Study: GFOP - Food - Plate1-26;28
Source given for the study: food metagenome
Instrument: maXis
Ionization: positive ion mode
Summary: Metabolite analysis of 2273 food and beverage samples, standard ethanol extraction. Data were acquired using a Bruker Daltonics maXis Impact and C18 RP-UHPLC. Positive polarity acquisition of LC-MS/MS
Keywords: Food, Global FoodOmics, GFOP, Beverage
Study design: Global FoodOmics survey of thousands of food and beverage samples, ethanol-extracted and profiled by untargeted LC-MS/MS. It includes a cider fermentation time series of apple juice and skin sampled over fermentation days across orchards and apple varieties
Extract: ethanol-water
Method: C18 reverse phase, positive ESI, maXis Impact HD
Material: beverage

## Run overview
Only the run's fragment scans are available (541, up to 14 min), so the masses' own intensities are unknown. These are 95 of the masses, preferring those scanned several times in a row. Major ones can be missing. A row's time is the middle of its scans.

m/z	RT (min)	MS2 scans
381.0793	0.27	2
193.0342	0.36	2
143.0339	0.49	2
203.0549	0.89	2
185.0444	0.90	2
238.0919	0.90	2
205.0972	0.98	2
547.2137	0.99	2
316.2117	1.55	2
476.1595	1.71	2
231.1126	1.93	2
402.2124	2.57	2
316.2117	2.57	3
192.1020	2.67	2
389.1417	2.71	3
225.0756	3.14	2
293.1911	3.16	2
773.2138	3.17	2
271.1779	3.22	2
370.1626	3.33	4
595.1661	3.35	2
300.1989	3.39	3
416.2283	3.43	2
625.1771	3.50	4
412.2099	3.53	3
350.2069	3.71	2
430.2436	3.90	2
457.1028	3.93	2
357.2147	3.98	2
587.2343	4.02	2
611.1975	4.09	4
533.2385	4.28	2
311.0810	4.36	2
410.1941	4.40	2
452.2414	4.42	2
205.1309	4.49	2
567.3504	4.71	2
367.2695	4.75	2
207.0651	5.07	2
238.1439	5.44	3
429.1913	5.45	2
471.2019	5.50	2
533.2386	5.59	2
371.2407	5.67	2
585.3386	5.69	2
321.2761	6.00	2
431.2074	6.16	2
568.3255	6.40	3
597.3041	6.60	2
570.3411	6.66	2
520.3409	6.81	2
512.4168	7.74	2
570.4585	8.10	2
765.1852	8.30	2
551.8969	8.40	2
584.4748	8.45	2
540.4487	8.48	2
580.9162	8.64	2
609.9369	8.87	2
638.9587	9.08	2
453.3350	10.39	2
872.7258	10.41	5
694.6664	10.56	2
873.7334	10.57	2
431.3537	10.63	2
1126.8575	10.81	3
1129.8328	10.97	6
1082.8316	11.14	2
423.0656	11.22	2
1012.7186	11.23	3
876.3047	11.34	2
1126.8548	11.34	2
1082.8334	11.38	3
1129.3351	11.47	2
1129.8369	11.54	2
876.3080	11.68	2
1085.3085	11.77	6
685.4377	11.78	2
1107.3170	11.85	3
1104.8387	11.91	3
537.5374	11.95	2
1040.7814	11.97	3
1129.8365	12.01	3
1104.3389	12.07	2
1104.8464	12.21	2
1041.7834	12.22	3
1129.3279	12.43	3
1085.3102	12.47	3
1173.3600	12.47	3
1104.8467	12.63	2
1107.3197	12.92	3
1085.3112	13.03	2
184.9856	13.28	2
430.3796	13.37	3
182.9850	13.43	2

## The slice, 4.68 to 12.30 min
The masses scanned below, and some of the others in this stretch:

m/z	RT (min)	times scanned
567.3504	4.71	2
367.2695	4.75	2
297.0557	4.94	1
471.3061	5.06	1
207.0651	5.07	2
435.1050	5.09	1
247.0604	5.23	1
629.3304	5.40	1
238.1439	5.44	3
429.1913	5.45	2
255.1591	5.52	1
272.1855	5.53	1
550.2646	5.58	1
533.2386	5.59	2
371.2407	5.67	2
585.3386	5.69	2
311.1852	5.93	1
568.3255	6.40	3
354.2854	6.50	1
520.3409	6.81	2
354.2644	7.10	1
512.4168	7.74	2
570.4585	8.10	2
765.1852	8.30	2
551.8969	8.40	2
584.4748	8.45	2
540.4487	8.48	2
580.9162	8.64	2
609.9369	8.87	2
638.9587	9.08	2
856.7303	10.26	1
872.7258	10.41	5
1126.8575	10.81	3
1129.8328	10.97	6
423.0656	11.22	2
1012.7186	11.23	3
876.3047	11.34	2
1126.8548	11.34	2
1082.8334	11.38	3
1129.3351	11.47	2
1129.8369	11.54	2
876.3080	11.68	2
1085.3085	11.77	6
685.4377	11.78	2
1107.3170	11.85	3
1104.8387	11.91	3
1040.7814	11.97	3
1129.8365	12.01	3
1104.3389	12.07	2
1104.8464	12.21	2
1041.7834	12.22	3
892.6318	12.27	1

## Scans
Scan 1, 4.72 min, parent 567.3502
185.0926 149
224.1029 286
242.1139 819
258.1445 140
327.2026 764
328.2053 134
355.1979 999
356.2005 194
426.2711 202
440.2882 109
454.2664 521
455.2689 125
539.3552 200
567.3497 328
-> Ion C27H47N6O7+, likely [M+H]+ of C27H46N6O7; structure open.
Fragment ions:
- 185.0926 C8H13N2O3+
- 224.1029 C10H14N3O3+
- 242.1139 C10H16N3O4+
- 258.1445 C11H20N3O4+
- 327.2026 C15H27N4O4+
- 355.1979 C16H27N4O5+
- 426.2711 C20H36N5O5+ loss of C7H11NO2
- 440.2882 C21H38N5O5+ loss of C6H9NO2
- 454.2664 C21H36N5O6+ loss of C6H11NO
- 539.3552 C26H47N6O6+ loss of CO
- 567.3497 C27H47N6O7+ (precursor)
Ranked candidates for C27H46N6O7 [M+H]+:
- Cyclo(glycylleucylvalylleucylprolylseryl), CC(C)CC1N=C(O)C(C(C)C)N=C(O)C(CC(C)C)N=C(O)CN=C(O)C(CO)N=C(O)C2CCCN2C1=O: 0.09
- CCC(C)C1NC(=O)CNC(=O)C(CO)NC(=O)C2CCCN2C(=O)C(C(C)CC)NC(=O)C(C(C)C)NC1=O (in silico): 0.06
- not listed: 0.85

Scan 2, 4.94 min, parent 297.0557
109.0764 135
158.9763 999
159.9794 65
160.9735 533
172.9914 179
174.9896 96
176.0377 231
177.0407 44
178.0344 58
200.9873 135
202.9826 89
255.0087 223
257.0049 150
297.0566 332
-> [M+H]+ of C14H14Cl2N2O: imazalil, C=CCOC(Cn1ccnc1)c1ccc(Cl)cc1Cl. Class: Benzene and substituted derivatives.
Fragment ions:
- 109.0764 C6H9N2+ loss of C8H6Cl2O
- 158.9763 C7H5Cl2+ loss of C7H10N2O
- 172.9914 C8H7Cl2+ loss of C6H8N2O
- 200.9873 C9H7Cl2O+ loss of C5H8N2
- 255.0087 C11H9Cl2N2O+ loss of C3H6
- 297.0566 C14H15Cl2N2O+ (precursor)
Ranked candidates for C14H14Cl2N2O [M+H]+:
- imazalil, C=CCOC(Cn1ccnc1)c1ccc(Cl)cc1Cl: 1.00
- not listed: 0.00

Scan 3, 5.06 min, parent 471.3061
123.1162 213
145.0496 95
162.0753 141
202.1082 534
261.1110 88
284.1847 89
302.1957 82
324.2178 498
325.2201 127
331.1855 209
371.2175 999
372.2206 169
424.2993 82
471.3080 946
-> Ion formula probably C24H43N2O7+.
Fragment ions:
- 123.1162 C9H15+
- 145.0496 C6H9O4+
- 202.1082 C9H16NO4+
- 302.1957 C15H28NO5+ loss of C9H15NO2
- 324.2178 C18H30NO4+ loss of C6H13NO3
- 331.1855 C15H27N2O6+ loss of C9H16O
- 371.2175 C18H31N2O6+ loss of C6H12O
- 471.3080 C24H43N2O7+ (precursor)

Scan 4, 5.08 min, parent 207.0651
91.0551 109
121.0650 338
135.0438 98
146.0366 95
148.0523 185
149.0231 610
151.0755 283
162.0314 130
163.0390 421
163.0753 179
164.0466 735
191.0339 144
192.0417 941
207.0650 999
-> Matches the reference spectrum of Citropten. Formula C11H10O4, ion [M+H]+, structure O=c1ccc2c(OC)cc(OC)cc2o1.
Fragment ions:
- 121.0650 C8H9O+ loss of C3H2O3
- 135.0438 C8H7O2+ loss of C3H4O2
- 146.0366 C9H6O2+•
- 148.0523 C9H8O2+•
- 149.0231 C8H5O3+ loss of C3H6O
- 151.0755 C9H11O2+ loss of C2O2
- 162.0314 C9H6O3+•
- 163.0390 C9H7O3+ loss of C2H4O
- 163.0753 C10H11O2+ loss of CO2
- 164.0466 C9H8O3+•
- 191.0339 C10H7O4+ loss of CH4
- 192.0417 C10H8O4+•
- 207.0650 C11H11O4+ (precursor)

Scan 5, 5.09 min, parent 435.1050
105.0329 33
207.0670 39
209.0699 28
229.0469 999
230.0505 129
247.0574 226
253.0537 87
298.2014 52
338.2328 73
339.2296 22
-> Appears at about the same time as scan 4, and the two masses fit one molecule, C11H10O4, as [M+H]+ there and [2M+Na]+ here. That would make the ion C22H20NaO8+.
Fragment ions:
- 229.0469 C11H10NaO4+
- 247.0574 C11H12NaO5+ loss of C11H8O3

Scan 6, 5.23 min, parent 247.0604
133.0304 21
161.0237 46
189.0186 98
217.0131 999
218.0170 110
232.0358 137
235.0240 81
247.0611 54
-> Isopimpinellin, C13H10O5, [M+H]+, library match (level 2). SMILES COc1c2ccoc2c(OC)c2oc(=O)ccc12.
Fragment ions:
- 161.0237 C9H5O3+ loss of C4H6O2
- 247.0611 C13H11O5+ (precursor)

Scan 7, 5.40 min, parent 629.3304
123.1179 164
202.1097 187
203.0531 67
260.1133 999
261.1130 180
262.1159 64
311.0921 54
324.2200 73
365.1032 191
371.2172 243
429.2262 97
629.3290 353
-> Ion formula probably C30H49N2O12+.
Fragment ions:
- 123.1179 C9H15+
- 202.1097 C12H14N2O+•
- 260.1133 C11H18NO6+
- 261.1130 C15H17O4+
- 311.0921 C18H15O5+
- 371.2172 C18H31N2O6+
- 629.3290 C30H49N2O12+ (precursor)

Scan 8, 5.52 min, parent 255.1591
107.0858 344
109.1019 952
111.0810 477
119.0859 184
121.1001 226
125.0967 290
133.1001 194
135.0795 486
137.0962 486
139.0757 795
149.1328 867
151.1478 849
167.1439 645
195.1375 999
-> The ion is C14H23O4+.
Fragment ions:
- 107.0858 C8H11+ loss of C6H12O4
- 109.1019 C8H13+ loss of C6H10O4
- 111.0810 C7H11O+ loss of C7H12O3
- 119.0859 C9H11+ loss of C5H12O4
- 125.0967 C8H13O+ loss of C6H10O3
- 137.0962 C9H13O+ loss of C5H10O3
- 139.0757 C8H11O2+ loss of C6H12O2
- 149.1328 C11H17+ loss of C3H6O4
- 151.1478 C11H19+ loss of C3H4O4
- 167.1439 C11H19O+ loss of C3H4O3
- 195.1375 C12H19O2+ loss of C2H4O2

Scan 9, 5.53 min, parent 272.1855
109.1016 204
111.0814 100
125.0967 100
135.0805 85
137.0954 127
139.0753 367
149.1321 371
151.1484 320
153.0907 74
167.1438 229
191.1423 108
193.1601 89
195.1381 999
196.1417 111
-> Ion C14H26NO4+, likely [M+NH4]+ of C14H22O4; structure open.
Fragment ions:
- 109.1016 C8H13+ loss of C6H13NO4
- 111.0814 C7H11O+ loss of C7H15NO3
- 125.0967 C8H13O+ loss of C6H13NO3
- 135.0805 C9H11O+
- 137.0954 C9H13O+ loss of C5H13NO3
- 139.0753 C8H11O2+ loss of C6H15NO2
- 149.1321 C11H17+ loss of C3H9NO4
- 151.1484 C11H19+ loss of C3H7NO4
- 153.0907 C9H13O2+ loss of C5H13NO2
- 167.1438 C11H19O+ loss of C3H7NO3
- 195.1381 C12H19O2+ loss of C2H7NO2

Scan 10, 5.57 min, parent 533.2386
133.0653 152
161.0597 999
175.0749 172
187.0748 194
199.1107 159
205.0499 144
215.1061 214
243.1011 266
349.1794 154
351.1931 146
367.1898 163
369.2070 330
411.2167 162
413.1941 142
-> [M+H]+ of C28H36O10; a weak lead is Nomilinic acid, CC(=O)OC(CC(=O)O)C1(C)C(C(C)(C)O)CC(=O)C2(C)C1CCC1(C)C(c3ccoc3)OC(=O)C3OC312 or something close to it.
Fragment ions:
- 133.0653 C9H9O+
- 161.0597 C10H9O2+
- 175.0749 C11H11O2+
- 187.0748 C12H11O2+
- 205.0499 C11H9O4+
- 215.1061 C14H15O2+
- 243.1011 C15H15O3+
- 349.1794 C23H25O3+ loss of C5H12O7
- 367.1898 C23H27O4+ loss of C5H10O6
- 369.2070 C23H29O4+ loss of C5H8O6
- 411.2167 C25H31O5+ loss of C3H6O5
Ranked candidates for C28H36O10 [M+H]+:
- Nomilinic acid, CC(=O)OC(CC(=O)O)C1(C)C(C(C)(C)O)CC(=O)C2(C)C1CCC1(C)C(c3ccoc3)OC(=O)C3OC312: 0.30
- CC(=O)OC(C)(C)C1C(=O)CC2(C)C(CCC3(C)C(c4ccoc4)OC(=O)C4OC432)C1(C)C(O)CC(=O)O: 0.06
- CC(=O)OC1CC2C(C)(C)OC(=O)CC(O)C2(C)C2C(O)CC3(C)C(c4ccoc4)OC(=O)C4OC43C12C: 0.05
- not listed: 0.59

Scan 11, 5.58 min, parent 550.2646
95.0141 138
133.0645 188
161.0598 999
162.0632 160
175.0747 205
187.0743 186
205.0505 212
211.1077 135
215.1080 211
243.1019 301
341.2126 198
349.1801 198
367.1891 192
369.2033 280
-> Elutes with scan 10, and the two masses fit one molecule, C28H36O10, as [M+H]+ there and [M+NH4]+ here. That would make the ion C28H40NO10+.
Fragment ions:
- 133.0645 C9H9O+
- 161.0598 C10H9O2+
- 175.0747 C11H11O2+
- 205.0505 C11H9O4+
- 243.1019 C15H15O3+
- 341.2126 C22H29O3+

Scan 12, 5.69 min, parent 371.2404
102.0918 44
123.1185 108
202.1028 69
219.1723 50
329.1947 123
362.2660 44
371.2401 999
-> Ion formula probably C18H36NaO6+.

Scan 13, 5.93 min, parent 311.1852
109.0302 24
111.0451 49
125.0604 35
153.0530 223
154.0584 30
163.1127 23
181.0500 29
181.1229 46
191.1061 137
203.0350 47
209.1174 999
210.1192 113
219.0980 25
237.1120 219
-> Ion C17H27O5+, likely [M+H]+ of C17H26O5; structure open.
Fragment ions:
- 111.0451 C6H7O2+
- 181.1229 C11H17O2+ loss of C6H10O3
- 191.1061 C12H15O2+ loss of C5H12O3
- 209.1174 C12H17O3+ loss of C5H10O2
- 237.1120 C13H17O4+ loss of C4H10O

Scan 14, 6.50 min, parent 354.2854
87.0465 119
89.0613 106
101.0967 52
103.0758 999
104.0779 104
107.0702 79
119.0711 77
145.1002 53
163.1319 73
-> Ion formula probably C17H40NO6+.
Fragment ions:
- 101.0967 C6H13O+
- 103.0758 C5H11O2+
- 107.0702 C4H11O3+
- 119.0711 C5H11O3+
Ranked candidates for C17H36O6 [M+NH4]+:
- CCCCOCCOCCOCOCCOCCOCCCC: 0.50
- not listed: 0.50

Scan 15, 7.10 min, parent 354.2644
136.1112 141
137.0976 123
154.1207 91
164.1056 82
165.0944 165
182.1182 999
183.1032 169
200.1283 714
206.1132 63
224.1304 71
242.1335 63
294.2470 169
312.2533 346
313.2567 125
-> Mass differences fit C2H2O to 312.2533. Tentative formulas, best first: C20H36NO4+, score 0.68. Under C20H36NO4+: fragment formulas: 312.2533 C18H34NO3+, 200.1283 C10H18NO3+, 182.1182 C10H16NO2+. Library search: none.

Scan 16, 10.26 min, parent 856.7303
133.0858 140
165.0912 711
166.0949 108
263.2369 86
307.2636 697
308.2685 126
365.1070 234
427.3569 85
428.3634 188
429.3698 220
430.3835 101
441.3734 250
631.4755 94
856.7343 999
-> Fragments with one fitting formula: 133.0858 C6H13O3+. Commonly read as 133.0858 (polyethylene glycol unit), though other structures fit. Formula: undetermined. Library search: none.

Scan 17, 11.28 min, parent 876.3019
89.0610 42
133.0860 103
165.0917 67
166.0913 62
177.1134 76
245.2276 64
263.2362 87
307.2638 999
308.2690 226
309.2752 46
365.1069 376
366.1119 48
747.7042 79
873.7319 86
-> Fragments with one fitting formula: 165.0917 C10H13O2+, 133.0860 C6H13O3+. Formula: undetermined. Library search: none.

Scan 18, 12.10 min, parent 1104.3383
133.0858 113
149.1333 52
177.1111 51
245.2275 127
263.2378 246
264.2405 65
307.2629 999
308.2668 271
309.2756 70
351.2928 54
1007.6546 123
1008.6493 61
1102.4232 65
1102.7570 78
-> Fragments with one fitting formula: 149.1333 C11H17+, 133.0858 C6H13O3+. Formula: undetermined. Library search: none.

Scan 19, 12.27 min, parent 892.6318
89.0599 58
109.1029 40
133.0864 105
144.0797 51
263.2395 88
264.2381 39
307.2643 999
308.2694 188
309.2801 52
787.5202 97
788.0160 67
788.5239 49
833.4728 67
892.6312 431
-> Fragments with one fitting formula: 133.0864 C6H13O3+, 89.0599 C4H9O2+. Formula: undetermined. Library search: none.

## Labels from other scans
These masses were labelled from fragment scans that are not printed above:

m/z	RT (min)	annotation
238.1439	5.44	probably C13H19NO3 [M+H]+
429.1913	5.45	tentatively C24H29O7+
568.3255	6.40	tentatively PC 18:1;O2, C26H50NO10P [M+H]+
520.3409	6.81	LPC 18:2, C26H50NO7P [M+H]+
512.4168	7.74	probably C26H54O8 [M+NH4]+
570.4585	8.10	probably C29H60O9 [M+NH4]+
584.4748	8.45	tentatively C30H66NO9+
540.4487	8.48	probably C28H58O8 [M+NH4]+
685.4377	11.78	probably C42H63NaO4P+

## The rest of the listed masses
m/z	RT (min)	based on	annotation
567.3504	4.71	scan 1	probably C27H46N6O7 [M+H]+
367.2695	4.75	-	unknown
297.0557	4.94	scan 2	imazalil, C14H14Cl2N2O [M+H]+
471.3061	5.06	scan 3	tentatively C24H43N2O7+
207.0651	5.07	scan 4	putatively Citropten, C11H10O4 [M+H]+
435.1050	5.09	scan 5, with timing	probably [2M+Na]+ of the molecule that gives 207.0651 (putatively Citropten)
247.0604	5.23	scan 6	putatively Isopimpinellin, C13H10O5 [M+H]+
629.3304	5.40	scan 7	tentatively C30H49N2O12+
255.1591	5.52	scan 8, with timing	probably [M+H]+ of the molecule that gives 272.1855 (C14H22O4)
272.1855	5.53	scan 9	probably C14H22O4 [M+NH4]+
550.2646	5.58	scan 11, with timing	probably [M+NH4]+ of the molecule that gives 533.2386 (tentatively Nomilinic acid or an isomer)
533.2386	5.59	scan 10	tentatively Nomilinic acid or an isomer, C28H36O10 [M+H]+
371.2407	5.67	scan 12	tentatively C18H36NaO6+
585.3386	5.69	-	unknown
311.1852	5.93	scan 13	probably C17H26O5 [M+H]+
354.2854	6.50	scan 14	tentatively C17H40NO6+
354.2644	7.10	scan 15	unknown
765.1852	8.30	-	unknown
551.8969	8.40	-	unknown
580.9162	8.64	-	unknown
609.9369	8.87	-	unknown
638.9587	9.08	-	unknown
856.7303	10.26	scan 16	unknown
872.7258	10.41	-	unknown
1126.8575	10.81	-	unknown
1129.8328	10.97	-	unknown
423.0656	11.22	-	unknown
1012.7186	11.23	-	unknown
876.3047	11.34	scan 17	unknown
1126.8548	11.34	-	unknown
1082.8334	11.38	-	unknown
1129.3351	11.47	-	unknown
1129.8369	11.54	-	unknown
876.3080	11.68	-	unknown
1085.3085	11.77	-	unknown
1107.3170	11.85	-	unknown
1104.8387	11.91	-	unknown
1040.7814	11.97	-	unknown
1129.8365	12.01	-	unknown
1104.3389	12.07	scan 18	unknown
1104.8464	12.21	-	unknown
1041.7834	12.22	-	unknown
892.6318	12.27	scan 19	unknown

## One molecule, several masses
- At 5.07 min, 2 masses probably come from one molecule, putatively Citropten (C11H10O4): 207.0651 [M+H]+ and 435.1050 [2M+Na]+.
- At 5.53 min, 2 masses probably come from one molecule, C14H22O4: 272.1855 [M+NH4]+ and 255.1591 [M+H]+.
- At 5.59 min, 2 masses probably come from one molecule, tentatively Nomilinic acid or an isomer (C28H36O10): 533.2386 [M+H]+ and 550.2646 [M+NH4]+.